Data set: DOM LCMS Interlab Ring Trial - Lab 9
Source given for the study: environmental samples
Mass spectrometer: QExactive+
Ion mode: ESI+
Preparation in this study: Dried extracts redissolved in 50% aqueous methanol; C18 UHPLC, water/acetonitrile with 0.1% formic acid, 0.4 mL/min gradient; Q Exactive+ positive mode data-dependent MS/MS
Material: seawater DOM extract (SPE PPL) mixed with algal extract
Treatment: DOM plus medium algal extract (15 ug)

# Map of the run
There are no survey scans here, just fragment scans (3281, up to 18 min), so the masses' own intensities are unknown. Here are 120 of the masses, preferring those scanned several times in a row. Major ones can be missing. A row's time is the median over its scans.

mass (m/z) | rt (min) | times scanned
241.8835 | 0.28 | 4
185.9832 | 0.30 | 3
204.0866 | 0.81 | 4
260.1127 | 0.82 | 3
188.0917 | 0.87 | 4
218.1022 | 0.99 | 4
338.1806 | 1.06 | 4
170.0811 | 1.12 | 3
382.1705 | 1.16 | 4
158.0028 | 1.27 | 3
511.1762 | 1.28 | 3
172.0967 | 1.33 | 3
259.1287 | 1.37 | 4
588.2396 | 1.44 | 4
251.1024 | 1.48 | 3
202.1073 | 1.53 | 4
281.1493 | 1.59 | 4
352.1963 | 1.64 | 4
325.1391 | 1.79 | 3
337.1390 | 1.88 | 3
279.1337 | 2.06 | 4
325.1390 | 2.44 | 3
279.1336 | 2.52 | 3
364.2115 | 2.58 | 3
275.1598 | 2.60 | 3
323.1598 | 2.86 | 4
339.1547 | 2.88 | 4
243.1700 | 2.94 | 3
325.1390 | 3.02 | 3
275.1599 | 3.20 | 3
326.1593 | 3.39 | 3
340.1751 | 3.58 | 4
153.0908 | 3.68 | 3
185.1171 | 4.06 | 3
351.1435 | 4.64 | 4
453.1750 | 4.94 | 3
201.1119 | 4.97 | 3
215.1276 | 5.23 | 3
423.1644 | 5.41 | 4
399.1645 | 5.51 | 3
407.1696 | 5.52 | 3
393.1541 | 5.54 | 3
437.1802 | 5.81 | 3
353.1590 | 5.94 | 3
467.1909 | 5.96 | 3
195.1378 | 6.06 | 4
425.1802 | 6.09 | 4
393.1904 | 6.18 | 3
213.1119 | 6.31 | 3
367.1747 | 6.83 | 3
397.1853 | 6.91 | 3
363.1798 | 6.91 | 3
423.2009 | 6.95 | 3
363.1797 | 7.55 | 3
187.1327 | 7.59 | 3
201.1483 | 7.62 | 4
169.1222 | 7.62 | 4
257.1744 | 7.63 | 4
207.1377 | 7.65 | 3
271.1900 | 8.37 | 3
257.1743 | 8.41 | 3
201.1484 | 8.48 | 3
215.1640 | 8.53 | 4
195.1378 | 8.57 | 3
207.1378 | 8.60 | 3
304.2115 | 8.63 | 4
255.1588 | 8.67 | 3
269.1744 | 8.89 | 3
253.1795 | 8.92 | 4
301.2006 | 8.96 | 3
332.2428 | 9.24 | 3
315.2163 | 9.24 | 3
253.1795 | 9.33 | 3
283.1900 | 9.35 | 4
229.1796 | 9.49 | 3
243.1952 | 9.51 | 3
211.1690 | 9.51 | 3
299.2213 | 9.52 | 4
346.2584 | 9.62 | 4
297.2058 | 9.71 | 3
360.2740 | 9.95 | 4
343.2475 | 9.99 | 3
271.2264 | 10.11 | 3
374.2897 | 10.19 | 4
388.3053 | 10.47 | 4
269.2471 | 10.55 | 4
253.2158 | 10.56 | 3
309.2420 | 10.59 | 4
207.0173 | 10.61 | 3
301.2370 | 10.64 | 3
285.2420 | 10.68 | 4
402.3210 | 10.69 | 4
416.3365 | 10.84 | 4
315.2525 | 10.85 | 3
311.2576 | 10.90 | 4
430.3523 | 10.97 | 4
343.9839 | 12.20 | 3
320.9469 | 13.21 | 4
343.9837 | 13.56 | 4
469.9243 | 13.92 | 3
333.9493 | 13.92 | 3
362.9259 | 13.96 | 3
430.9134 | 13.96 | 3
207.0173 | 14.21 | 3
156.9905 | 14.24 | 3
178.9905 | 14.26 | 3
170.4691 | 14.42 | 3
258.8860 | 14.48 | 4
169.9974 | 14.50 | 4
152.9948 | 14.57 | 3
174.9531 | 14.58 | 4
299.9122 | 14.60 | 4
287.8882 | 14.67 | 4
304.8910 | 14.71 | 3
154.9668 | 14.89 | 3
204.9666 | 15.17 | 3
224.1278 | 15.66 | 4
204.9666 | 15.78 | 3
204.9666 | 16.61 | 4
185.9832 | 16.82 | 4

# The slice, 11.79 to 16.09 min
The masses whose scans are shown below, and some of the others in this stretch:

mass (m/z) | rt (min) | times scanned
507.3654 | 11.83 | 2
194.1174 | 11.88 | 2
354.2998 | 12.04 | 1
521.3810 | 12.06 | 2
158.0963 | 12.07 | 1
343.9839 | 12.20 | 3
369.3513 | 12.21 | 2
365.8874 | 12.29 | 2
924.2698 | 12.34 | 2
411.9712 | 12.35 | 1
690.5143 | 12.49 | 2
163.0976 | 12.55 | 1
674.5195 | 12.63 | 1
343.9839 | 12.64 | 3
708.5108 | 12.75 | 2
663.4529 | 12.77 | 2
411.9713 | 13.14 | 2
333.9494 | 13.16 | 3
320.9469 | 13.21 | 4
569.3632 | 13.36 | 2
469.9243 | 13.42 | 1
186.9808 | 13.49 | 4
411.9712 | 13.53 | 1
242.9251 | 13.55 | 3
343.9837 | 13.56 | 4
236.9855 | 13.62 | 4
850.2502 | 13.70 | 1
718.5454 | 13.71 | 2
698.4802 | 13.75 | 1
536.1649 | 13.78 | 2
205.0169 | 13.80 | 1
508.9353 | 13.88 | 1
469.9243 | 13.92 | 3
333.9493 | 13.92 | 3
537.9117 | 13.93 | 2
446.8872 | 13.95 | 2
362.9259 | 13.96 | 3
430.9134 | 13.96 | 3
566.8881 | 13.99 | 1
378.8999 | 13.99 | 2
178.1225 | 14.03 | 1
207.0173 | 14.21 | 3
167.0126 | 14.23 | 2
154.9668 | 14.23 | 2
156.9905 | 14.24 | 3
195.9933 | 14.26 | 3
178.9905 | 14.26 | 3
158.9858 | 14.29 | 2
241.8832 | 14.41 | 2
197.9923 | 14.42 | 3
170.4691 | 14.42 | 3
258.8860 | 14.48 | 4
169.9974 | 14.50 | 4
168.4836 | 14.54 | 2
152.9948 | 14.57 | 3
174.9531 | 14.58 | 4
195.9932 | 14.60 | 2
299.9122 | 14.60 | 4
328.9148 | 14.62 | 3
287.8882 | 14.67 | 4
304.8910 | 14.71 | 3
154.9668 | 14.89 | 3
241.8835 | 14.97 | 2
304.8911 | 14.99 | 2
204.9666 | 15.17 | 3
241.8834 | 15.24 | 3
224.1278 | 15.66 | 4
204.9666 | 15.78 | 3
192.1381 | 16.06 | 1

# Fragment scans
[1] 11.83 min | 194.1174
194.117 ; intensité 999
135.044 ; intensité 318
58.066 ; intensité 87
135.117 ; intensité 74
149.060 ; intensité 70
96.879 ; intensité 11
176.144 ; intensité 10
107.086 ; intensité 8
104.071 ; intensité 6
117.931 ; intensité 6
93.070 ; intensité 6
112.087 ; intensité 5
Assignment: Ion formula C11H16NO2+; adduct and structure open.
Peaks: 58.066 = C3H8N+; 135.044 = C8H7O2+ (C3H9N lost); 135.117 = C10H15+ (CHNO2 lost); 149.060 = C9H9O2+ (C2H7N lost); 194.117 = C11H16NO2+ (precursor)

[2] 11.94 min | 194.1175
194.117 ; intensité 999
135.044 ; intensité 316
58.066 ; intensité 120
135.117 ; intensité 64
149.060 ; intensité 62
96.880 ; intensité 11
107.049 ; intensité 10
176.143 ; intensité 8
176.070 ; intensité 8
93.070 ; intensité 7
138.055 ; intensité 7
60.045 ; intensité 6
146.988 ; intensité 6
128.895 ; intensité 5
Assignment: [M]+ of C11H16NO2; a weak lead is (4-carboxyphenyl)methyl-trimethylazanium, C[N+](C)(C)Cc1ccc(C(=O)O)cc1 or something close to it.
Peaks: 58.066 = C3H8N+; 135.044 = C8H7O2+ (C3H9N lost); 135.117 = C10H15+ (CHNO2 lost); 149.060 = C9H9O2+ (C2H7N lost); 194.117 = C11H16NO2+ (precursor)
Structure candidates for C11H16NO2 [M]+, most likely first: (4-carboxyphenyl)methyl-trimethylazanium, C[N+](C)(C)Cc1ccc(C(=O)O)cc1: 0.34; (3-carboxyphenyl)methyl-trimethylazanium, C[N+](C)(C)Cc1cccc(C(=O)O)c1: 0.06; none of these: 0.60

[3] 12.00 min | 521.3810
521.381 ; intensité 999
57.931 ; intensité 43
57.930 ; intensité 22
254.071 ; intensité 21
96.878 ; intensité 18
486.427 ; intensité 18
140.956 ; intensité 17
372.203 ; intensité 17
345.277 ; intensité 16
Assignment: Ion formula probably C29H54NaO6+. This ion alone may not settle the call.

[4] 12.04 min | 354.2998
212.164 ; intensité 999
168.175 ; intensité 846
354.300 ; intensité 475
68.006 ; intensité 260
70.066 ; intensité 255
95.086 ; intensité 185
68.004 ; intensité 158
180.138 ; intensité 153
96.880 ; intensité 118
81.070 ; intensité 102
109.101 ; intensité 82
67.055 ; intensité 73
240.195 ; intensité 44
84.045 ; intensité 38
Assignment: Ion formula C21H40NO3+; adduct and structure open.
Peaks: 67.055 = C5H7+; 70.066 = C4H8N+; 81.070 = C6H9+; 95.086 = C7H11+; 109.101 = C8H13+; 168.175 = C11H22N+; 180.138 = C11H18NO+; 212.164 = C12H22NO2+; 354.300 = C21H40NO3+ (precursor)

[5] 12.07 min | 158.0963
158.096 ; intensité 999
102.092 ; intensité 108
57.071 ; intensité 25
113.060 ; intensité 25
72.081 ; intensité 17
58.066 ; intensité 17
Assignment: Unknown.

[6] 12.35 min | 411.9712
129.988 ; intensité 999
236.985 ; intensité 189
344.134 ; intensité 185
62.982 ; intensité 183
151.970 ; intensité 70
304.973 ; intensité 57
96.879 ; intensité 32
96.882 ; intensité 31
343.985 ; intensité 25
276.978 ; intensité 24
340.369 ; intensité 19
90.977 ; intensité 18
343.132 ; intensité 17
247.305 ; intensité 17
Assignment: Reads as inorganic or metal-containing ion.

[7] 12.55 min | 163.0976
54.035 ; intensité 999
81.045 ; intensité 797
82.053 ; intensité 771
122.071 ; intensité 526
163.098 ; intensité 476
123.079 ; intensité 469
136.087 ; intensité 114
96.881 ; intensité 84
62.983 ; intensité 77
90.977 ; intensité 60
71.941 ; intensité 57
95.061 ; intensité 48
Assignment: Ion formula C8H11N4+; adduct and structure open.
Peaks: 54.035 = C3H4N+; 81.045 = C4H5N2+ (C4H6N2 lost); 95.061 = C5H7N2+ (C3H4N2 lost); 122.071 = C6H8N3+ (C2H3N lost); 123.079 = C6H9N3+•; 136.087 = C7H10N3+ (HCN lost); 163.098 = C8H11N4+ (precursor)

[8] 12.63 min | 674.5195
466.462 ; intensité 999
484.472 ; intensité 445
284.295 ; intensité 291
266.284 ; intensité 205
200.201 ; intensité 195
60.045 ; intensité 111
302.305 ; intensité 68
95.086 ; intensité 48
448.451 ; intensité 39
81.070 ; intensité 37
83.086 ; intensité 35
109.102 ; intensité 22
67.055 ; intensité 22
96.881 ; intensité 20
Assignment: Ion C37H72NO9+, likely [M+H]+ of C37H71NO9; structure open. Likely class: Sphingolipids.
Peaks: 60.045 = C2H6NO+; 95.086 = C7H11+; 200.201 = C12H26NO+; 266.284 = C18H36N+; 284.295 = C18H38NO+; 466.462 = C30H60NO2+; 484.472 = C30H62NO3+

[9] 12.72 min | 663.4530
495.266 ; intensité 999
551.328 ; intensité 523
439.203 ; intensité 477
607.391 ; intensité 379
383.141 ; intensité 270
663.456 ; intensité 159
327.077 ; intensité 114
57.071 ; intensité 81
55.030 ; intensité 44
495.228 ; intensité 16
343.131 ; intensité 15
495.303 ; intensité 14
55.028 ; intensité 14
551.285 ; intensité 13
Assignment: Neutral formula C42H63O4P ([M+H]+); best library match Tris(2,4-di-tert-butylphenyl)phosphate, SMILES CC(C)(C)c1ccc(OP(=O)(Oc2ccc(C(C)(C)C)cc2C(C)(C)C)Oc2ccc(C(C)(C)C)cc2C(C)(C)C)c(C(C)(C)C)c1. A positional isomer or stereoisomer could give the same spectrum. Belongs to Organic acids and derivatives > Organic phosphoric acids and derivatives.
Peaks: 383.141 = C22H24O4P+; 495.266 = C30H40O4P+; 551.328 = C34H48O4P+; 607.391 = C38H56O4P+ (C4H8 lost); 663.456 = C42H64O4P+ (precursor)

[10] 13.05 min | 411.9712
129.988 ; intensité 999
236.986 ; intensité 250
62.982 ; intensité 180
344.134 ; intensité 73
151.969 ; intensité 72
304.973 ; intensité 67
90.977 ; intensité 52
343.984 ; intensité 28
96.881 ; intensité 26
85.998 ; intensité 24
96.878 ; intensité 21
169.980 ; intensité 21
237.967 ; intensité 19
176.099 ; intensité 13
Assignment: Reads as inorganic or metal-containing ion.

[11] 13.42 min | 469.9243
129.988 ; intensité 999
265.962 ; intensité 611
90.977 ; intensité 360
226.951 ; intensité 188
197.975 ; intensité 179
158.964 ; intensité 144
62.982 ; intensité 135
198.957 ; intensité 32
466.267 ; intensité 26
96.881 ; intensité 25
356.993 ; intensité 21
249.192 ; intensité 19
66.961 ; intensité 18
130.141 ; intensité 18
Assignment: Reads as inorganic or metal-containing ion.

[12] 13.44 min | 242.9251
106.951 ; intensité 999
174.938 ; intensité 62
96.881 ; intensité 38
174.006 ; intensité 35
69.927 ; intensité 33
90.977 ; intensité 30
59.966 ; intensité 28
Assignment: Reads as salt cluster ion (C3HO4F3Na2K+).

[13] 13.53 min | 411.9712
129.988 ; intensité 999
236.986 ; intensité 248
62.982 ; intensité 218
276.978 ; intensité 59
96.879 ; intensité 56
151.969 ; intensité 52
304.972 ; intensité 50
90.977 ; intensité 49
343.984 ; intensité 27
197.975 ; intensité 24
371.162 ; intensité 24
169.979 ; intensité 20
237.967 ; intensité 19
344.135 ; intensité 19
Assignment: Reads as inorganic or metal-containing ion.

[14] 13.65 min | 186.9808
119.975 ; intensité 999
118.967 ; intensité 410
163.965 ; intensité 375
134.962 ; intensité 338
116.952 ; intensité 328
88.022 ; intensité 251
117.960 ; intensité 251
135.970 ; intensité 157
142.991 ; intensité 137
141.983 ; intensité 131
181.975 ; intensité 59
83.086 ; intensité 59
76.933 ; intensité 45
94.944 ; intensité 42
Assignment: Reads as inorganic or metal-containing ion.

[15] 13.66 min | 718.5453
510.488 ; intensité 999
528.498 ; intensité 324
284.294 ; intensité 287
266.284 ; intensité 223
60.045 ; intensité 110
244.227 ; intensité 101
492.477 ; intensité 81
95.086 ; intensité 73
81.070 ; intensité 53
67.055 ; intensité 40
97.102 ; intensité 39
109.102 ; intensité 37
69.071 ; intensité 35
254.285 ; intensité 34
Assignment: Ion formula C39H76NO10+; adduct and structure open.

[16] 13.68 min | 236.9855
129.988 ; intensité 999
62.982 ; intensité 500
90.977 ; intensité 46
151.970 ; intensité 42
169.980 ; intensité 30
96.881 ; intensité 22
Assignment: Reads as inorganic or metal-containing ion.

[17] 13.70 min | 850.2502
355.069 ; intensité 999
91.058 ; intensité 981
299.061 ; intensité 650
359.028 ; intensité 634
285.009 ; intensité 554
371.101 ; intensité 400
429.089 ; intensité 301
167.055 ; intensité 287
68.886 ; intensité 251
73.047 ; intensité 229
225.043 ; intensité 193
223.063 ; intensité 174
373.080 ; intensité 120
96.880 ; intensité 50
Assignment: Reads as siloxane background ion.

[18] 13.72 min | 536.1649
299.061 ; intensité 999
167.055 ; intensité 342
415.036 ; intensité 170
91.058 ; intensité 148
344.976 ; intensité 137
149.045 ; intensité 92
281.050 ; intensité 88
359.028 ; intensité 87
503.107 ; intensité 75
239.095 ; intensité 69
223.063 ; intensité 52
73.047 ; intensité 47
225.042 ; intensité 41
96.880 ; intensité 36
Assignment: Reads as siloxane background ion.

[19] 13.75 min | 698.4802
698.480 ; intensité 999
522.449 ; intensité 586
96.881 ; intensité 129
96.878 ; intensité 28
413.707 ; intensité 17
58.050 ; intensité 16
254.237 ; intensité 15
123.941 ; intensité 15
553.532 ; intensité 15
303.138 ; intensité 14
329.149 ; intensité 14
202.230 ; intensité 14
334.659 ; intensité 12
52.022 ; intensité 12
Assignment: Ion formula C36H69NNaO10+; adduct and structure open. This ion alone may not settle the call.

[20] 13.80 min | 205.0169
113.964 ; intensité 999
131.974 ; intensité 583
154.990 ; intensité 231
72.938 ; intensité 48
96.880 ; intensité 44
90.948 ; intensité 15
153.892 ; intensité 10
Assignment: Reads as inorganic or metal-containing ion.

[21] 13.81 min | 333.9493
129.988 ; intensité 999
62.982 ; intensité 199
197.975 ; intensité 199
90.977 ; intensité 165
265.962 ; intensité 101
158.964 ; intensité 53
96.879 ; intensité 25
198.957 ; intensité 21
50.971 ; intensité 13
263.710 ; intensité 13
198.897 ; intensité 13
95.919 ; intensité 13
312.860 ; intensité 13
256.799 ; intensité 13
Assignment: Reads as inorganic or metal-containing ion.

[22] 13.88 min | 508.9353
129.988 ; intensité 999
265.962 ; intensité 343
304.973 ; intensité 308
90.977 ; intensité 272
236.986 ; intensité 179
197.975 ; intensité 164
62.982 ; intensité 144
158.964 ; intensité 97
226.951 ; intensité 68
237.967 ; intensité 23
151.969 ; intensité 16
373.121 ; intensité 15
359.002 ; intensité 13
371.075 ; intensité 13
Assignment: Reads as inorganic or metal-containing ion.

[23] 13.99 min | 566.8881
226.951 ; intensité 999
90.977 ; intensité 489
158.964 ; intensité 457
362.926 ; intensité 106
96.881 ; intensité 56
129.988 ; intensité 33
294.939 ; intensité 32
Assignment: Reads as salt cluster ion.

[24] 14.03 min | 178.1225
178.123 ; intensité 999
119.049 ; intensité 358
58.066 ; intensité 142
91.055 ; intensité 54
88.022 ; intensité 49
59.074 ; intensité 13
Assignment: Ion formula C11H16NO+; adduct and structure open. Likely class: Benzene and substituted derivatives.
Peaks: 58.066 = C3H8N+; 91.055 = C7H7+ (C4H9NO lost); 119.049 = C8H7O+ (C3H9N lost); 178.123 = C11H16NO+ (precursor)
Structure candidates for C11H16NO [M]+, most likely first: (3-formylphenyl)methyl-trimethylazanium, C[N+](C)(C)Cc1cccc(C=O)c1: 0.34; (2-formylphenyl)methyl-trimethylazanium, C[N+](C)(C)Cc1ccccc1C=O: 0.27; trimethyl(phenacyl)azanium, C[N+](C)(C)CC(=O)c1ccccc1: 0.16; (4-formylphenyl)methyl-trimethylazanium, C[N+](C)(C)Cc1ccc(C=O)cc1: 0.04; none of these: 0.19

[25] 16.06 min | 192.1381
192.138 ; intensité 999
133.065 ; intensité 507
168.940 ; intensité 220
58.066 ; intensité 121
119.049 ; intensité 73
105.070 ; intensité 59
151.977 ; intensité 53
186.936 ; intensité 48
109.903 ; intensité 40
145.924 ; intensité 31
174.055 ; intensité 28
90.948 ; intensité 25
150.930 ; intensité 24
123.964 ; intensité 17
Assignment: Ion formula C12H18NO+; adduct and structure open.
Peaks: 58.066 = C3H8N+; 105.070 = C8H9+ (C4H9NO lost); 119.049 = C8H7O+ (C4H11N lost); 133.065 = C9H9O+ (C3H9N lost); 192.138 = C12H18NO+ (precursor)
Structure candidates for C12H18NO [M]+, most likely first: trimethyl-[2-(4-methylphenyl)-2-oxoethyl]azanium, Cc1ccc(C(=O)C[N+](C)(C)C)cc1: 0.36; (4-acetylphenyl)methyl-trimethylazanium, CC(=O)c1ccc(C[N+](C)(C)C)cc1: 0.07; none of these: 0.57

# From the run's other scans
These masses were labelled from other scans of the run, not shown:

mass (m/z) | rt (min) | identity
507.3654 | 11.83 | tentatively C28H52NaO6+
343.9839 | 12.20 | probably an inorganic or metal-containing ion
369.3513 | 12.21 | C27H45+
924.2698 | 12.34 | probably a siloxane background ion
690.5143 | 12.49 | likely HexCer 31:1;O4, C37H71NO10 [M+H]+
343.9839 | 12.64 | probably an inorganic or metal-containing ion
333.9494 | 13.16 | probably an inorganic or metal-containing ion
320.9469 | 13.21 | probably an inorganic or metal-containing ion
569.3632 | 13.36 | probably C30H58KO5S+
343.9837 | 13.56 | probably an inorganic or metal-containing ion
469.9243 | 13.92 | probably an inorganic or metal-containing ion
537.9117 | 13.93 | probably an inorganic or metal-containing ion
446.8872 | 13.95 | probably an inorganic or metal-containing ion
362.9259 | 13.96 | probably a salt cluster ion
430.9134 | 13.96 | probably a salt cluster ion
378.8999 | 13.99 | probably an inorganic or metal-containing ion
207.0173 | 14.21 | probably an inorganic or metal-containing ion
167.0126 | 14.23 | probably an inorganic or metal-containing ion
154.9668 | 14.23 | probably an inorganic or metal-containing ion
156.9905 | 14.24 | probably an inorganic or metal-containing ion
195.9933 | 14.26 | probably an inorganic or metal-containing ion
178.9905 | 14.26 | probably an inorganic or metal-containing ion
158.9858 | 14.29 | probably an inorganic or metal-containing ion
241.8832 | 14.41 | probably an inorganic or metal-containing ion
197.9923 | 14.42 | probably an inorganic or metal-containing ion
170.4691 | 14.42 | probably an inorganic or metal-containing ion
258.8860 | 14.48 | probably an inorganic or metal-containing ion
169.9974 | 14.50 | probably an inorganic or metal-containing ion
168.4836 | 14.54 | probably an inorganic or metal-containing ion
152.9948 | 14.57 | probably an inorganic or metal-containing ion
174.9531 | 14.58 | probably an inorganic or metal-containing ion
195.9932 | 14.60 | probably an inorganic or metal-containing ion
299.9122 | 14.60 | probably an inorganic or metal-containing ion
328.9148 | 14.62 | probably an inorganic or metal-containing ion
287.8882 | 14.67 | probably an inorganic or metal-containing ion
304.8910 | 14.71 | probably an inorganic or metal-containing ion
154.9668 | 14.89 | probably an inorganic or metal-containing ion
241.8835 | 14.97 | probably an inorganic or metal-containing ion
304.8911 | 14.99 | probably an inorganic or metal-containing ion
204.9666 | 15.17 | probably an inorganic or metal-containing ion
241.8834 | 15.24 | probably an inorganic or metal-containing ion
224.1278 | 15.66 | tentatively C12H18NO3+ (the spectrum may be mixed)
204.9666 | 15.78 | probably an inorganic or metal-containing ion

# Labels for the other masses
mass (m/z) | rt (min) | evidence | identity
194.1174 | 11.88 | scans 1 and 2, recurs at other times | tentatively (4-carboxyphenyl)methyl-trimethylazanium or an isomer, C11H16NO2 [M]+, usually a lab contaminant (perhaps background, or a peak's tail)
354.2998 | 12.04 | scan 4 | C21H40NO3+
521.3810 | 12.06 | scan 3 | tentatively C29H54NaO6+
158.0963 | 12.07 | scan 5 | unknown
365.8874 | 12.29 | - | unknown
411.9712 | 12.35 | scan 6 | probably an inorganic or metal-containing ion
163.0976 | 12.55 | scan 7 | C8H11N4+
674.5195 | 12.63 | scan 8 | probably C37H71NO9 [M+H]+
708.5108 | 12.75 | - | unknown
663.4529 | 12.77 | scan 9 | putatively Tris(2,4-di-tert-butylphenyl)phosphate, C42H63O4P [M+H]+, usually a lab contaminant
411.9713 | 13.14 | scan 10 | probably an inorganic or metal-containing ion
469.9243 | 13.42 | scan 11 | probably an inorganic or metal-containing ion
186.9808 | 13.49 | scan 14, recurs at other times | probably an inorganic or metal-containing ion (perhaps background, or a peak's tail)
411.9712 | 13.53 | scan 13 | probably an inorganic or metal-containing ion
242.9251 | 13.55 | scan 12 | probably a salt cluster ion
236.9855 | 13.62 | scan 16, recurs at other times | probably an inorganic or metal-containing ion (perhaps background, or a peak's tail)
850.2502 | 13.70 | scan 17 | probably a siloxane background ion
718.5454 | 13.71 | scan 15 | probably C39H76NO10+
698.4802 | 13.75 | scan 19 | probably C36H69NNaO10+
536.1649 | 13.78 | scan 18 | probably a siloxane background ion
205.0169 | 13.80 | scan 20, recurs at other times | probably an inorganic or metal-containing ion (perhaps background, or a peak's tail)
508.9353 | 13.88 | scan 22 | probably an inorganic or metal-containing ion
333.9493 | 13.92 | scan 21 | probably an inorganic or metal-containing ion
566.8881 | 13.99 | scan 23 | probably a salt cluster ion
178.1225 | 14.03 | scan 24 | C11H16NO+
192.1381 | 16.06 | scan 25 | C12H18NO+